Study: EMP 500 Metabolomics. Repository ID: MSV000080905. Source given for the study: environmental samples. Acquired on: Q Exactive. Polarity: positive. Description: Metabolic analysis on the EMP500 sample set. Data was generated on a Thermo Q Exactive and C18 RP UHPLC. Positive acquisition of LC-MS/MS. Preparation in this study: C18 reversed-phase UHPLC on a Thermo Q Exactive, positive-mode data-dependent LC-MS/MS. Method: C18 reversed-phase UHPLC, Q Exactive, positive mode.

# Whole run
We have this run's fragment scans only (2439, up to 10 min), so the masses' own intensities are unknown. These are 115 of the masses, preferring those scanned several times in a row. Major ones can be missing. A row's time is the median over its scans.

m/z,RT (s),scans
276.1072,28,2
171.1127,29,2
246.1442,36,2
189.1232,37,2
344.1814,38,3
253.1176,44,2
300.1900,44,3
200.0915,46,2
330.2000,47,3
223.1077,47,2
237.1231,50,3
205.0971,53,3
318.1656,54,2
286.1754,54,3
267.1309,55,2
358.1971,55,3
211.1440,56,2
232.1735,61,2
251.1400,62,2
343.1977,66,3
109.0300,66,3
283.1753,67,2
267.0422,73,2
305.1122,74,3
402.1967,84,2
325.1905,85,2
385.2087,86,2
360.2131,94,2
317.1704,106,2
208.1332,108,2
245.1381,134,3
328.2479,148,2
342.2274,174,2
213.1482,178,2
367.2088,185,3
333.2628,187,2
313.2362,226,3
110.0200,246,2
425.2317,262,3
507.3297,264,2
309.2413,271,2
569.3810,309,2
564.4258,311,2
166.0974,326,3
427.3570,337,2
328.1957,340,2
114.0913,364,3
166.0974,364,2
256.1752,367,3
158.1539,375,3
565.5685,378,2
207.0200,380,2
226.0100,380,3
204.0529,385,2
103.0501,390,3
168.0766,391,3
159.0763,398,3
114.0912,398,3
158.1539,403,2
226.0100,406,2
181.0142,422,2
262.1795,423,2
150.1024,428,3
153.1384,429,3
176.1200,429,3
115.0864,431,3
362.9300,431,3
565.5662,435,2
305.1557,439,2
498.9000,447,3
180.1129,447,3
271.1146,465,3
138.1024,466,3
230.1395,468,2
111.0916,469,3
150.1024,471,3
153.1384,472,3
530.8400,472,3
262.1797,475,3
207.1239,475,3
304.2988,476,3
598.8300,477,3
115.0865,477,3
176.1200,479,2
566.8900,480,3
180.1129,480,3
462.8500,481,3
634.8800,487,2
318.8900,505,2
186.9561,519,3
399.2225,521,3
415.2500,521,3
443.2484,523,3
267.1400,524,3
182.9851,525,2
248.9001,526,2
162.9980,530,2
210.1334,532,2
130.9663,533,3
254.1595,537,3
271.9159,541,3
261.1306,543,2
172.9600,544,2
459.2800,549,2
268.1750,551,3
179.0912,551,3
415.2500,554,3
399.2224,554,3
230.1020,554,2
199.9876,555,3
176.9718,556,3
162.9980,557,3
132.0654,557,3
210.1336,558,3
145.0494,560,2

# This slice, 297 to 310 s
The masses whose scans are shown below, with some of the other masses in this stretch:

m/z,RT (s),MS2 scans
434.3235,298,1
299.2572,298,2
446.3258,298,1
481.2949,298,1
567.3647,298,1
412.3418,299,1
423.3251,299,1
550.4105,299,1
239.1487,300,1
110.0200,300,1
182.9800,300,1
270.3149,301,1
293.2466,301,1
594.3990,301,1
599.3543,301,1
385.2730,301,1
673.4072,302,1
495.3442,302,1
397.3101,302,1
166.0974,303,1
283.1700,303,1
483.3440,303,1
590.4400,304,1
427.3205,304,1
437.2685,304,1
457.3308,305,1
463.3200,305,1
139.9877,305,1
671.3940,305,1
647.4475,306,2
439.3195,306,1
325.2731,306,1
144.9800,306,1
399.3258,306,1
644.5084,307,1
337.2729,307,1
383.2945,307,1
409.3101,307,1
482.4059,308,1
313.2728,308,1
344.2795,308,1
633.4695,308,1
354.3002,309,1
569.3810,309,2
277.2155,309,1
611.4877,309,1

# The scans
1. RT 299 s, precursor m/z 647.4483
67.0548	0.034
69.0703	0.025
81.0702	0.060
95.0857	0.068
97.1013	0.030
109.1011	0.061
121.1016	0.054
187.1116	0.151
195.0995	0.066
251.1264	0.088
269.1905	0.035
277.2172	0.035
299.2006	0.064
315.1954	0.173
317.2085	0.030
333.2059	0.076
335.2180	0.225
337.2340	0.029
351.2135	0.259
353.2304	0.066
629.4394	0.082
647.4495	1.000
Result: Best ion formula, uncertain: C36H64NaO8+. This scan alone may not settle the call. Estimated probability 0.87.
Assigned peaks:
- 647.4495 C36H64NaO8+ (precursor)
- 629.4394 C36H62NaO7+ loss of H2O
- 351.2135 C18H32NaO5+
- 337.2340 C18H34NaO4+
- 335.2180 C18H32NaO4+
- 333.2059 C20H29O4+
- 317.2085 C18H30NaO3+
- 315.1954 C20H27O3+
- 299.2006 C20H27O2+
- 277.2172 C18H29O2+
- 269.1905 C19H25O+
- 195.0995 C9H16NaO3+
- 187.1116 C13H15O+
- 121.1016 C9H13+
- 109.1011 C8H13+
- 97.1013 C7H13+
- 95.0857 C7H11+
- 81.0702 C6H9+
- 69.0703 C5H9+
- 67.0548 C5H7+

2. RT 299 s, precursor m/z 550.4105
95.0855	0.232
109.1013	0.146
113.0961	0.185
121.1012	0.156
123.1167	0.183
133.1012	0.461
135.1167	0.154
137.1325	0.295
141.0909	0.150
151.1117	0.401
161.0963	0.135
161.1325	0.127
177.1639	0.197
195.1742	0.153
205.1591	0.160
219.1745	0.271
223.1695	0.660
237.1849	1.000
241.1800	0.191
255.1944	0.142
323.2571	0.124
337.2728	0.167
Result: Best ion formula, uncertain: C32H56NO6+. Estimated probability 0.82.
Assigned peaks:
- 337.2728 C21H37O3+
- 323.2571 C20H35O3+
- 255.1944 C15H27O3+
- 241.1800 C14H25O3+
- 237.1849 C15H25O2+
- 223.1695 C14H23O2+
- 219.1745 C15H23O+
- 205.1591 C14H21O+
- 195.1742 C13H23O+
- 177.1639 C13H21+
- 161.1325 C12H17+
- 161.0963 C11H13O+
- 151.1117 C10H15O+
- 141.0909 C8H13O2+
- 137.1325 C10H17+
- 135.1167 C10H15+
- 133.1012 C10H13+
- 123.1167 C9H15+
- 121.1012 C9H13+
- 113.0961 C7H13O+
- 109.1013 C8H13+
- 95.0855 C7H11+

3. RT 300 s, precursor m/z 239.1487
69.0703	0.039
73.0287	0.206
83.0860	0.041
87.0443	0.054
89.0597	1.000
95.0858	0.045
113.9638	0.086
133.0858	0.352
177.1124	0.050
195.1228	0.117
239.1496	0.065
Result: Likely pentaethylene glycol, OCCOCCOCCOCCOCCO or a close isomer (C10H22O6, [M+H]+). Estimated probability 0.80. Class: Organooxygen compounds.
Assigned peaks:
- 239.1496 C10H23O6+ (precursor)
- 195.1228 C8H19O5+ loss of C2H4O
- 177.1124 C8H17O4+ loss of C2H6O2
- 133.0858 C6H13O3+
- 95.0858 C7H11+
- 89.0597 C4H9O2+
- 87.0443 C4H7O2+
- 83.0860 C6H11+
- 73.0287 C3H5O2+
Ranked candidates for C10H22O6 [M+H]+:
- pentaethylene glycol, OCCOCCOCCOCCOCCO, p=0.43
- other, p=0.57

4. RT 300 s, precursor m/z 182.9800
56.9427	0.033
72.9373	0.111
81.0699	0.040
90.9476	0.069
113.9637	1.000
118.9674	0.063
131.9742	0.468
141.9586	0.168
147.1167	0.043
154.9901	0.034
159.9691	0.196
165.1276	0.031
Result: Likely inorganic or metal-containing ion. Estimated probability 0.80.

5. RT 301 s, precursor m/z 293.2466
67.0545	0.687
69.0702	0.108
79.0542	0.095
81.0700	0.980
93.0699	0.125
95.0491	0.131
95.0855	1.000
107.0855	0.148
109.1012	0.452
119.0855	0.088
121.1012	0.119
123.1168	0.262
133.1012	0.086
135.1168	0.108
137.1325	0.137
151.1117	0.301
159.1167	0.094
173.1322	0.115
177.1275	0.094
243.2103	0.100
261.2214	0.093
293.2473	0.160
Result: Tentatively the lipid FA 18:3 methyl ester (C19H32O2, [M+H]+). Estimated probability 0.59.
Assigned peaks:
- 293.2473 C19H33O2+ (precursor)
- 261.2214 C18H29O+ loss of CH4O
- 243.2103 C18H27+
- 177.1275 C12H17O+
- 159.1167 C12H15+
- 151.1117 C10H15O+
- 137.1325 C10H17+
- 135.1168 C10H15+
- 133.1012 C10H13+
- 123.1168 C9H15+
- 121.1012 C9H13+
- 119.0855 C9H11+
- 109.1012 C8H13+
- 107.0855 C8H11+
- 95.0855 C7H11+
- 95.0491 C6H7O+
- 93.0699 C7H9+
- 81.0700 C6H9+
- 79.0542 C6H7+
- 69.0702 C5H9+
- 67.0545 C5H7+

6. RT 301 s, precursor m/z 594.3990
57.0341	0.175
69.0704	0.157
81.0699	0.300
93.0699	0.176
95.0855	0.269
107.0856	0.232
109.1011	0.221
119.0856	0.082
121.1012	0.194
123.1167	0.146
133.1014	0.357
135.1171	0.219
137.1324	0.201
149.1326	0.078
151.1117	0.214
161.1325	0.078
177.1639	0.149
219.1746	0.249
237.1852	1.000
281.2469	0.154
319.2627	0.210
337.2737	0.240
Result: Best ion formula, uncertain: C33H56NO8+. Estimated probability 0.83.
Assigned peaks:
- 337.2737 C21H37O3+
- 319.2627 C21H35O2+
- 281.2469 C18H33O2+
- 237.1852 C15H25O2+
- 219.1746 C15H23O+
- 177.1639 C13H21+
- 161.1325 C12H17+
- 151.1117 C10H15O+
- 149.1326 C11H17+
- 137.1324 C10H17+
- 135.1171 C10H15+
- 133.1014 C10H13+
- 123.1167 C9H15+
- 121.1012 C9H13+
- 119.0856 C9H11+
- 109.1011 C8H13+
- 107.0856 C8H11+
- 95.0855 C7H11+
- 93.0699 C7H9+
- 81.0699 C6H9+
- 69.0704 C5H9+
- 57.0341 C3H5O+
Ranked candidates for C33H52O8 [M+NH4]+:
- calcidiol 3-O-(beta-glucuronide), C=C1CCC(OC2OC(C(=O)O)C(O)C(O)C2O)CC1=CC=C1CCCC2(C)C1CCC2C(C)CCCC(C)(C)O, p=0.10
- calcidiol 25-O-(beta-glucuronide), C=C1CCC(O)CC1=CC=C1CCCC2(C)C1CCC2C(C)CCCC(C)(C)OC1OC(C(=O)O)C(O)C(O)C1O, p=0.06
- other, p=0.84

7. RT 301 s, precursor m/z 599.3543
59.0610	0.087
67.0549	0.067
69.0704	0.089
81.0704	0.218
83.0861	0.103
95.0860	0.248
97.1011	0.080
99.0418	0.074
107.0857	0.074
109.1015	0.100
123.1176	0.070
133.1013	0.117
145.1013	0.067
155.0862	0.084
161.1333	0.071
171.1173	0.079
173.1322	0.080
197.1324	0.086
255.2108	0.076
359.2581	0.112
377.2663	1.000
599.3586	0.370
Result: Best ion formula, uncertain: C33H52NaO8+. Another ion of the same compound would help confirm this. Estimated probability 0.60.
Assigned peaks:
- 599.3586 C33H52NaO8+ (precursor)
- 359.2581 C23H35O3+
- 255.2108 C19H27+
- 197.1324 C15H17+
- 173.1322 C13H17+
- 171.1173 C13H15+
- 161.1333 C12H17+
- 155.0862 C12H11+
- 145.1013 C11H13+
- 133.1013 C10H13+
- 123.1176 C9H15+
- 109.1015 C8H13+
- 107.0857 C8H11+
- 99.0418 C3H8NaO2+
- 97.1011 C7H13+
- 95.0860 C7H11+
- 83.0861 C6H11+
- 81.0704 C6H9+
- 69.0704 C5H9+
- 67.0549 C5H7+

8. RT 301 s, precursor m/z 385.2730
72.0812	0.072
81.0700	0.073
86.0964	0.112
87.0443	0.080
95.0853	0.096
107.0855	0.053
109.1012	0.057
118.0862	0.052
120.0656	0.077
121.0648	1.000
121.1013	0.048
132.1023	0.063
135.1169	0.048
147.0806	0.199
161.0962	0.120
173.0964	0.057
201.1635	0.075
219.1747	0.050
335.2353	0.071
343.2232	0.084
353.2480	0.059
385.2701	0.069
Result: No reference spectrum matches. No formula scored well. By mass alone: 132.1023 C6H14NO2+, 120.0656 C4H10NO3+, 118.0862 C5H12NO2+, 109.1012 C8H13+, 107.0855 C8H11+, 95.0853 C7H11+, 87.0443 C4H7O2+, 86.0964 C5H12N+, 81.0700 C6H9+, 72.0812 C4H10N+.

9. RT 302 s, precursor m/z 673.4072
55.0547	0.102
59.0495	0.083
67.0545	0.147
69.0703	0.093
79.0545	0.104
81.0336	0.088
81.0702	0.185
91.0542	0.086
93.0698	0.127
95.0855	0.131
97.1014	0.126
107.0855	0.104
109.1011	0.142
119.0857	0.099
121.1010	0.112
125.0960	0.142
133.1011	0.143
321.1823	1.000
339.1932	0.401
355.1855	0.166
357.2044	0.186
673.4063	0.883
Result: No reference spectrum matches. No formula scored well. By mass alone: 133.1011 C10H13+, 121.1010 C9H13+, 119.0857 C9H11+, 109.1011 C8H13+, 107.0855 C8H11+, 97.1014 C7H13+, 95.0855 C7H11+, 93.0698 C7H9+, 91.0542 C7H7+, 81.0702 C6H9+, 81.0336 C5H5O+, 79.0545 C6H7+, 69.0703 C5H9+, 67.0545 C5H7+, 59.0495 C3H7O+, 55.0547 C4H7+.

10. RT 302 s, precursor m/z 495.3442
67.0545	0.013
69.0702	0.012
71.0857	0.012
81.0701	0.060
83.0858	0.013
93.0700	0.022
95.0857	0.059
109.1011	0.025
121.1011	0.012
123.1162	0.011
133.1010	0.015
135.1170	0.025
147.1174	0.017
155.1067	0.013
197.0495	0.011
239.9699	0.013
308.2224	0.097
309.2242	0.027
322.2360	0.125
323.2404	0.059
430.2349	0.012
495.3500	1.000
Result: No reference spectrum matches. No formula scored well. By mass alone: 147.1174 C11H15+, 135.1170 C10H15+, 133.1010 C10H13+, 123.1162 C9H15+, 121.1011 C9H13+, 109.1011 C8H13+, 95.0857 C7H11+, 93.0700 C7H9+, 83.0858 C6H11+, 81.0701 C6H9+, 71.0857 C5H11+, 69.0702 C5H9+, 67.0545 C5H7+.

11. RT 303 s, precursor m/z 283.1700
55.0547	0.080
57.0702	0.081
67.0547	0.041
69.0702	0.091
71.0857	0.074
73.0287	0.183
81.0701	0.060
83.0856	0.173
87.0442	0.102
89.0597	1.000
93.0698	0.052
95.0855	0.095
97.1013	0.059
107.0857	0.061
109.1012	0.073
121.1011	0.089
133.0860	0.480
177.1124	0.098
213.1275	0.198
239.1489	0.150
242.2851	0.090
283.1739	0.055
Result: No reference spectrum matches. No formula scored well. By mass alone: 121.1011 C9H13+, 109.1012 C8H13+, 107.0857 C8H11+, 97.1013 C7H13+, 95.0855 C7H11+, 93.0698 C7H9+, 89.0597 C4H9O2+, 87.0442 C4H7O2+, 83.0856 C6H11+, 81.0701 C6H9+, 73.0287 C3H5O2+, 71.0857 C5H11+, 69.0702 C5H9+, 57.0702 C4H9+, 55.0547 C4H7+.

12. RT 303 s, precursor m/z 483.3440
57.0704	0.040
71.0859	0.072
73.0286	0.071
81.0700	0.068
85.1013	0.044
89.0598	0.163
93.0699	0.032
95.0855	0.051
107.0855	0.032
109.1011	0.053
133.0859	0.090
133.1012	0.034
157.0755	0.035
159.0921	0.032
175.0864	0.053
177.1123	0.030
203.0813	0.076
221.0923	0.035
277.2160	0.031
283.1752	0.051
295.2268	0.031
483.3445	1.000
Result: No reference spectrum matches. No formula scored well. By mass alone: 157.0755 C10H9N2+, 133.1012 C10H13+, 109.1011 C8H13+, 107.0855 C8H11+, 95.0855 C7H11+, 93.0699 C7H9+, 89.0598 C4H9O2+, 85.1013 C6H13+, 81.0700 C6H9+, 73.0286 C3H5O2+, 71.0859 C5H11+, 57.0704 C4H9+.

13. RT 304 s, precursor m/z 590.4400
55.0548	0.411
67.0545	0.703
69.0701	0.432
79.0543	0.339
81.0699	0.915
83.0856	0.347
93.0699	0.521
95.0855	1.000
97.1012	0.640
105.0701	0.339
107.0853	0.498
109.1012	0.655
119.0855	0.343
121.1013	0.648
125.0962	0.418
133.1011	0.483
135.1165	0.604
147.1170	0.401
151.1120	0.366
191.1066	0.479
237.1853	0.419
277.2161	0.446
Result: Ion C35H60NO6+, likely [M+NH4]+ of C35H56O6; structure open. Estimated probability 0.71.
Assigned peaks:
- 277.2161 C18H29O2+
- 237.1853 C15H25O2+
- 191.1066 C12H15O2+
- 151.1120 C10H15O+
- 147.1170 C11H15+
- 135.1165 C10H15+
- 133.1011 C10H13+
- 125.0962 C8H13O+
- 121.1013 C9H13+
- 119.0855 C9H11+
- 109.1012 C8H13+
- 107.0853 C8H11+
- 105.0701 C8H9+
- 97.1012 C7H13+
- 95.0855 C7H11+
- 93.0699 C7H9+
- 83.0856 C6H11+
- 81.0699 C6H9+
- 79.0543 C6H7+
- 69.0701 C5H9+
- 67.0545 C5H7+
- 55.0548 C4H7+

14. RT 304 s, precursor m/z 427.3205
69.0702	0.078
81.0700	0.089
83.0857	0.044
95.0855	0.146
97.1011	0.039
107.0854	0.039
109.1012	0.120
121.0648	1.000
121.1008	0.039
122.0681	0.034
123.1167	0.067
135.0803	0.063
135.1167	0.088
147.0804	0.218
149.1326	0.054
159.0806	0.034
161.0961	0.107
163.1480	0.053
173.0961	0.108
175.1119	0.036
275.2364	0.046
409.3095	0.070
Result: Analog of Boldenone Cypionate (CC12C=CC(=O)C=C1CCC1C2CCC2(C)C(OC(=O)CCC3CCCC3)CCC12); mass difference +16.0313, +CH4. That gives C28H42O3 ([M+H]+). The scaffold is a hypothesis.
Assigned peaks:
- 175.1119 C12H15O+
- 173.0961 C12H13O+
- 163.1480 C12H19+
- 161.0961 C11H13O+
- 159.0806 C11H11O+
- 149.1326 C11H17+
- 147.0804 C10H11O+
- 135.1167 C10H15+
- 135.0803 C9H11O+
- 123.1167 C9H15+
- 121.1008 C9H13+
- 121.0648 C8H9O+
- 109.1012 C8H13+
- 107.0854 C8H11+
- 97.1011 C7H13+
- 95.0855 C7H11+
- 83.0857 C6H11+
- 81.0700 C6H9+
- 69.0702 C5H9+

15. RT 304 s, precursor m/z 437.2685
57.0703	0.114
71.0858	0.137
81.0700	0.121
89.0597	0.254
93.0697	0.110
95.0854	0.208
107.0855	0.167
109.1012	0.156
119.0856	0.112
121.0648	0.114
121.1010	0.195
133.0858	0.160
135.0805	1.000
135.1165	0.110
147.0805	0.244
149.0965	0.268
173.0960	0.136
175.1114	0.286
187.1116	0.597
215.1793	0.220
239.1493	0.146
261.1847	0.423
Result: Best ion formula, uncertain: C28H37O4+. Estimated probability 0.70.
Assigned peaks:
- 261.1847 C17H25O2+
- 215.1793 C16H23+
- 187.1116 C13H15O+
- 175.1114 C12H15O+
- 173.0960 C12H13O+
- 149.0965 C10H13O+
- 147.0805 C10H11O+
- 135.1165 C10H15+
- 135.0805 C9H11O+
- 121.1010 C9H13+
- 121.0648 C8H9O+
- 119.0856 C9H11+
- 109.1012 C8H13+
- 107.0855 C8H11+
- 95.0854 C7H11+
- 93.0697 C7H9+
- 81.0700 C6H9+
- 71.0858 C5H11+
- 57.0703 C4H9+
Ranked candidates for C28H36O4 [M+H]+:
- Azadirone, CC(=O)OC1CC2C(C)(C)C(=O)C=CC2(C)C2CCC3(C)C(=CCC3c3ccoc3)C12C, p=0.28
- other, p=0.72

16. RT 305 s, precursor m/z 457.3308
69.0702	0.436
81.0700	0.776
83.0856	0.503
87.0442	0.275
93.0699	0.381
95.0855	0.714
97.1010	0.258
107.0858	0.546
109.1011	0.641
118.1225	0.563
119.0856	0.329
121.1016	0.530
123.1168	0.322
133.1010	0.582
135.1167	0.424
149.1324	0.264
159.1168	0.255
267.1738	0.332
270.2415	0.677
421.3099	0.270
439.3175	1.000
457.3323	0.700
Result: The ion is C29H45O4+. Estimated probability 0.98.
Assigned peaks:
- 457.3323 C29H45O4+ (precursor)
- 421.3099 C29H41O2+ loss of 2 H2O
- 267.1738 C19H23O+
- 159.1168 C12H15+
- 149.1324 C11H17+
- 135.1167 C10H15+
- 133.1010 C10H13+
- 123.1168 C9H15+
- 121.1016 C9H13+
- 119.0856 C9H11+
- 109.1011 C8H13+
- 107.0858 C8H11+
- 97.1010 C7H13+
- 95.0855 C7H11+
- 93.0699 C7H9+
- 87.0442 C4H7O2+
- 83.0856 C6H11+
- 81.0700 C6H9+
- 69.0702 C5H9+

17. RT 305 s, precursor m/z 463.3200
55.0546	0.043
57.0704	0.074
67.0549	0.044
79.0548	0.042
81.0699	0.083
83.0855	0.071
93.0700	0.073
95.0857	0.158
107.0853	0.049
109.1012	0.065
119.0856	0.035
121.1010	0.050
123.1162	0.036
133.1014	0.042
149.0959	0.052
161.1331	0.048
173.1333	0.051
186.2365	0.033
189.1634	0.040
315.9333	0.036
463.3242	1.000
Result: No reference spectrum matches. Candidate ion formulas, none certain: C31H43O3+ 0.74. Assuming C31H43O3+: fragment formulas: 189.1634 C14H21+, 173.1333 C13H17+, 161.1331 C12H17+, 149.0959 C10H13O+, 133.1014 C10H13+, 123.1162 C9H15+, 121.1010 C9H13+, 119.0856 C9H11+, 109.1012 C8H13+, 107.0853 C8H11+, 95.0857 C7H11+, 93.0700 C7H9+, 83.0855 C6H11+, 81.0699 C6H9+, 79.0548 C6H7+, 67.0549 C5H7+, 57.0704 C4H9+, 55.0546 C4H7+.

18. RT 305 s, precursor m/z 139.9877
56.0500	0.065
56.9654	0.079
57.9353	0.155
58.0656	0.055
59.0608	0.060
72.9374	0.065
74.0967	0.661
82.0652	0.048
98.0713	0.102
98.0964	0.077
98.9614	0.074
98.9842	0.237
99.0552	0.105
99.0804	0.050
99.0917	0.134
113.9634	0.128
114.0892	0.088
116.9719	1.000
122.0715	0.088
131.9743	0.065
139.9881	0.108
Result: Reads as nickel adduct ion (NiC4H6N2+). Estimated probability 0.60.

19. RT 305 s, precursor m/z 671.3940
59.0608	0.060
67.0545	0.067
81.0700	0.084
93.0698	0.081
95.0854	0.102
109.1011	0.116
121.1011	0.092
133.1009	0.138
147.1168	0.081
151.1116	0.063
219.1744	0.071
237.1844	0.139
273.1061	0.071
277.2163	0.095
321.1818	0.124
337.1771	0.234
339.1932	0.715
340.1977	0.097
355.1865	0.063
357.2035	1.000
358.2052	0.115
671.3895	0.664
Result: Ion C40H56NaO7+, likely [M+Na]+ of C40H56O7; structure open. Estimated probability 0.85.
Assigned peaks:
- 671.3895 C40H56NaO7+ (precursor)
- 357.2035 C20H30NaO4+
- 355.1865 C20H28NaO4+
- 339.1932 C20H28NaO3+
- 337.1771 C20H26NaO3+
- 321.1818 C20H26NaO2+
- 277.2163 C18H29O2+
- 237.1844 C15H25O2+
- 219.1744 C15H23O+
- 151.1116 C10H15O+
- 147.1168 C11H15+
- 133.1009 C10H13+
- 121.1011 C9H13+
- 109.1011 C8H13+
- 95.0854 C7H11+
- 93.0698 C7H9+
- 81.0700 C6H9+
- 67.0545 C5H7+

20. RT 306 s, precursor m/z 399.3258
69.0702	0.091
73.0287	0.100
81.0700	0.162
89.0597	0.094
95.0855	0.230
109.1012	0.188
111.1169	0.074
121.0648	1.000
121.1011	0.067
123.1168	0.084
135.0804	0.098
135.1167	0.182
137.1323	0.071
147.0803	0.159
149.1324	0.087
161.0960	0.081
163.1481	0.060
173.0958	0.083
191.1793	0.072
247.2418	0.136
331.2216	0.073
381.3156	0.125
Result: Tentatively CC(C)CCCC(C)(O)C1CCC2C3CCC4=CC(=O)C=CC4(C)C3CCC21C or a related isomer (C27H42O2, [M+H]+). Estimated probability 0.50. Class: Steroids and steroid derivatives.
Assigned peaks:
- 381.3156 C27H41O+ loss of H2O
- 247.2418 C18H31+
- 191.1793 C14H23+
- 173.0958 C12H13O+
- 163.1481 C12H19+
- 161.0960 C11H13O+
- 149.1324 C11H17+
- 147.0803 C10H11O+
- 137.1323 C10H17+
- 135.1167 C10H15+
- 135.0804 C9H11O+
- 123.1168 C9H15+
- 121.1011 C9H13+
- 121.0648 C8H9O+
- 111.1169 C8H15+
- 109.1012 C8H13+
- 95.0855 C7H11+
- 81.0700 C6H9+
- 73.0287 C3H5O2+
- 69.0702 C5H9+
Ranked candidates for C27H42O2 [M+H]+:
- CC(C)CCCC(C)(O)C1CCC2C3CCC4=CC(=O)C=CC4(C)C3CCC21C, p=0.18
- 25-hydroxycholest-1,4-dien-3-one, CC(CCCC(C)(C)O)C1CCC2C3CCC4=CC(=O)C=CC4(C)C3CCC12C, p=0.06
- other, p=0.76

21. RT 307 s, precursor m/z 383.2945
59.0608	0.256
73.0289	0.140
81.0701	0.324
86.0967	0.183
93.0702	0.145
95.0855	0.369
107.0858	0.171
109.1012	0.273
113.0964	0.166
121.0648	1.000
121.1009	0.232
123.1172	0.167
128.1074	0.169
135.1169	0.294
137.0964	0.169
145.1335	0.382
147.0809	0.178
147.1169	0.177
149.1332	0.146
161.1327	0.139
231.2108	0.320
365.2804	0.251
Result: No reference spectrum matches. No formula scored well. By mass alone: 161.1327 C12H17+, 149.1332 C11H17+, 147.1169 C11H15+, 137.0964 C9H13O+, 135.1169 C10H15+, 128.1074 C7H14NO+, 123.1172 C9H15+, 121.1009 C9H13+, 113.0964 C7H13O+, 109.1012 C8H13+, 107.0858 C8H11+, 95.0855 C7H11+, 93.0702 C7H9+, 86.0967 C5H12N+, 81.0701 C6H9+, 73.0289 C3H5O2+, 59.0608 C2H7N2+.

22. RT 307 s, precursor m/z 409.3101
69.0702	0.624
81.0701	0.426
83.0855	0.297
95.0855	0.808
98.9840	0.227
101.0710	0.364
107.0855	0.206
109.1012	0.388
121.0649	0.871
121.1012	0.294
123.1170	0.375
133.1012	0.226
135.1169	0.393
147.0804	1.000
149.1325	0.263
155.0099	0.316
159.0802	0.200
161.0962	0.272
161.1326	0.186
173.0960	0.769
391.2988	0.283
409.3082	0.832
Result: Appears at about the same time as scan 14, and together they fit one molecule, C28H42O3, as [M+H]+ there and [M+H-H2O]+ here. That would make the ion C28H41O2+.
Assigned peaks:
- 409.3082 C28H41O2+ (precursor)
- 391.2988 C28H39O+ loss of H2O
- 173.0960 C12H13O+
- 161.1326 C12H17+
- 161.0962 C11H13O+
- 159.0802 C11H11O+
- 149.1325 C11H17+
- 147.0804 C10H11O+
- 135.1169 C10H15+
- 133.1012 C10H13+
- 123.1170 C9H15+
- 121.1012 C9H13+
- 121.0649 C8H9O+
- 109.1012 C8H13+
- 107.0855 C8H11+
- 95.0855 C7H11+
- 83.0855 C6H11+
- 81.0701 C6H9+
- 69.0702 C5H9+

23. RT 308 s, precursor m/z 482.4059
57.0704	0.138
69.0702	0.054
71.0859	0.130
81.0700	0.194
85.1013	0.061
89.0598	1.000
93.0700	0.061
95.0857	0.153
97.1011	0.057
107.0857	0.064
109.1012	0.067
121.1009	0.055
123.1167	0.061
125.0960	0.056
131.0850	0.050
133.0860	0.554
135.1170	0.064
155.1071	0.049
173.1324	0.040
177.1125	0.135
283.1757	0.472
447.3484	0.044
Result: Ion C25H56NO7+, likely [M+NH4]+ of C25H52O7; structure open. Estimated probability 0.82.
Assigned peaks:
- 283.1757 C12H27O7+
- 173.1324 C13H17+
- 155.1071 C9H15O2+
- 135.1170 C10H15+
- 131.0850 C10H11+
- 125.0960 C8H13O+
- 123.1167 C9H15+
- 121.1009 C9H13+
- 109.1012 C8H13+
- 107.0857 C8H11+
- 97.1011 C7H13+
- 95.0857 C7H11+
- 93.0700 C7H9+
- 85.1013 C6H13+
- 81.0700 C6H9+
- 71.0859 C5H11+
- 69.0702 C5H9+
- 57.0704 C4H9+
Ranked candidates for C25H52O7 [M+NH4]+:
- CCCCCCCCCCCCCOCCOCCOCCOCCOCCOCCO, p=0.13
- CCCCCCCCCCCC(C)OCCOCCOCCOCCOCCOCCO (in silico), p=0.07
- other, p=0.80

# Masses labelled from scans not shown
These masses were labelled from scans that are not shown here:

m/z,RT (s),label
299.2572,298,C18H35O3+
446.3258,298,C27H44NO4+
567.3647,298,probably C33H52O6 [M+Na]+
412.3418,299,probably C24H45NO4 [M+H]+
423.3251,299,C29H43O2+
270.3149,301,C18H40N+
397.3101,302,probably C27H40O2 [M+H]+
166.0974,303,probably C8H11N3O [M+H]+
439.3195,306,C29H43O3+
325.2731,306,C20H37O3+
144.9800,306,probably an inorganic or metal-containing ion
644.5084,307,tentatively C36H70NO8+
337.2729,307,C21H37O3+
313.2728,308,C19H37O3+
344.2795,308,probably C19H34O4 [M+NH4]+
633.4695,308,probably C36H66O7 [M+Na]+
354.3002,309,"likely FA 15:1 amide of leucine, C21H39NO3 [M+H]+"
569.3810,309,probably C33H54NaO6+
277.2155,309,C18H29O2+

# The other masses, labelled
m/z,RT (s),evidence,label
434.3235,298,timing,probably [M+Na]+ of the molecule that gives 412.3418 (C24H45NO4)
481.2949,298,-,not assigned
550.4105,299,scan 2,tentatively C32H56NO6+
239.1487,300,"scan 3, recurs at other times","likely pentaethylene glycol or an isomer, C10H22O6 [M+H]+, usually a lab contaminant (perhaps background, or a peak's tail)"
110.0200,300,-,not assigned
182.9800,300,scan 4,probably an inorganic or metal-containing ion
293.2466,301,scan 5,"tentatively FA 18:3 methyl ester, C19H32O2 [M+H]+"
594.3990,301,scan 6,tentatively C33H56NO8+
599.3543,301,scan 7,tentatively C33H52NaO8+
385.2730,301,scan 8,not assigned
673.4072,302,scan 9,not assigned
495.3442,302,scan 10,not assigned
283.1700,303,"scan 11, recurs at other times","not assigned (perhaps background, or a peak's tail)"
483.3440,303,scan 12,not assigned
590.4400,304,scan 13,probably C35H56O6 [M+NH4]+
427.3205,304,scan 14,probably C28H42O3 [M+H]+
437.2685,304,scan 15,tentatively C28H37O4+
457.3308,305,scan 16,C29H45O4+
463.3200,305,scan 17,not assigned
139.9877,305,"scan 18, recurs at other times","probably a nickel adduct ion (perhaps background, or a peak's tail)"
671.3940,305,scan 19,probably C40H56O7 [M+Na]+
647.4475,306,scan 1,tentatively C36H64NaO8+
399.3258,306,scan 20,"tentatively CC(C)CCCC(C)(O)C1CCC2C3CCC4=CC(=O)C=CC4(C)C3CCC21C or an isomer, C27H42O2 [M+H]+"
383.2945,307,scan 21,not assigned
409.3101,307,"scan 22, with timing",probably [M+H-H2O]+ of the molecule that gives 427.3205 (C28H42O3)
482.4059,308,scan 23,probably C25H52O7 [M+NH4]+
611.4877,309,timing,probably [M+H]+ of the molecule that gives 633.4695 (C36H66O7)

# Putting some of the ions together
- At 299 s, 2 masses probably come from one molecule, C24H45NO4: 412.3418 [M+H]+ and 434.3235 [M+Na]+.
- At 304 s, 2 masses probably come from one molecule, C28H42O3: 427.3205 [M+H]+ and 409.3101 [M+H-H2O]+.
- At 308 s, 2 masses probably come from one molecule, C36H66O7: 633.4695 [M+Na]+ and 611.4877 [M+H]+.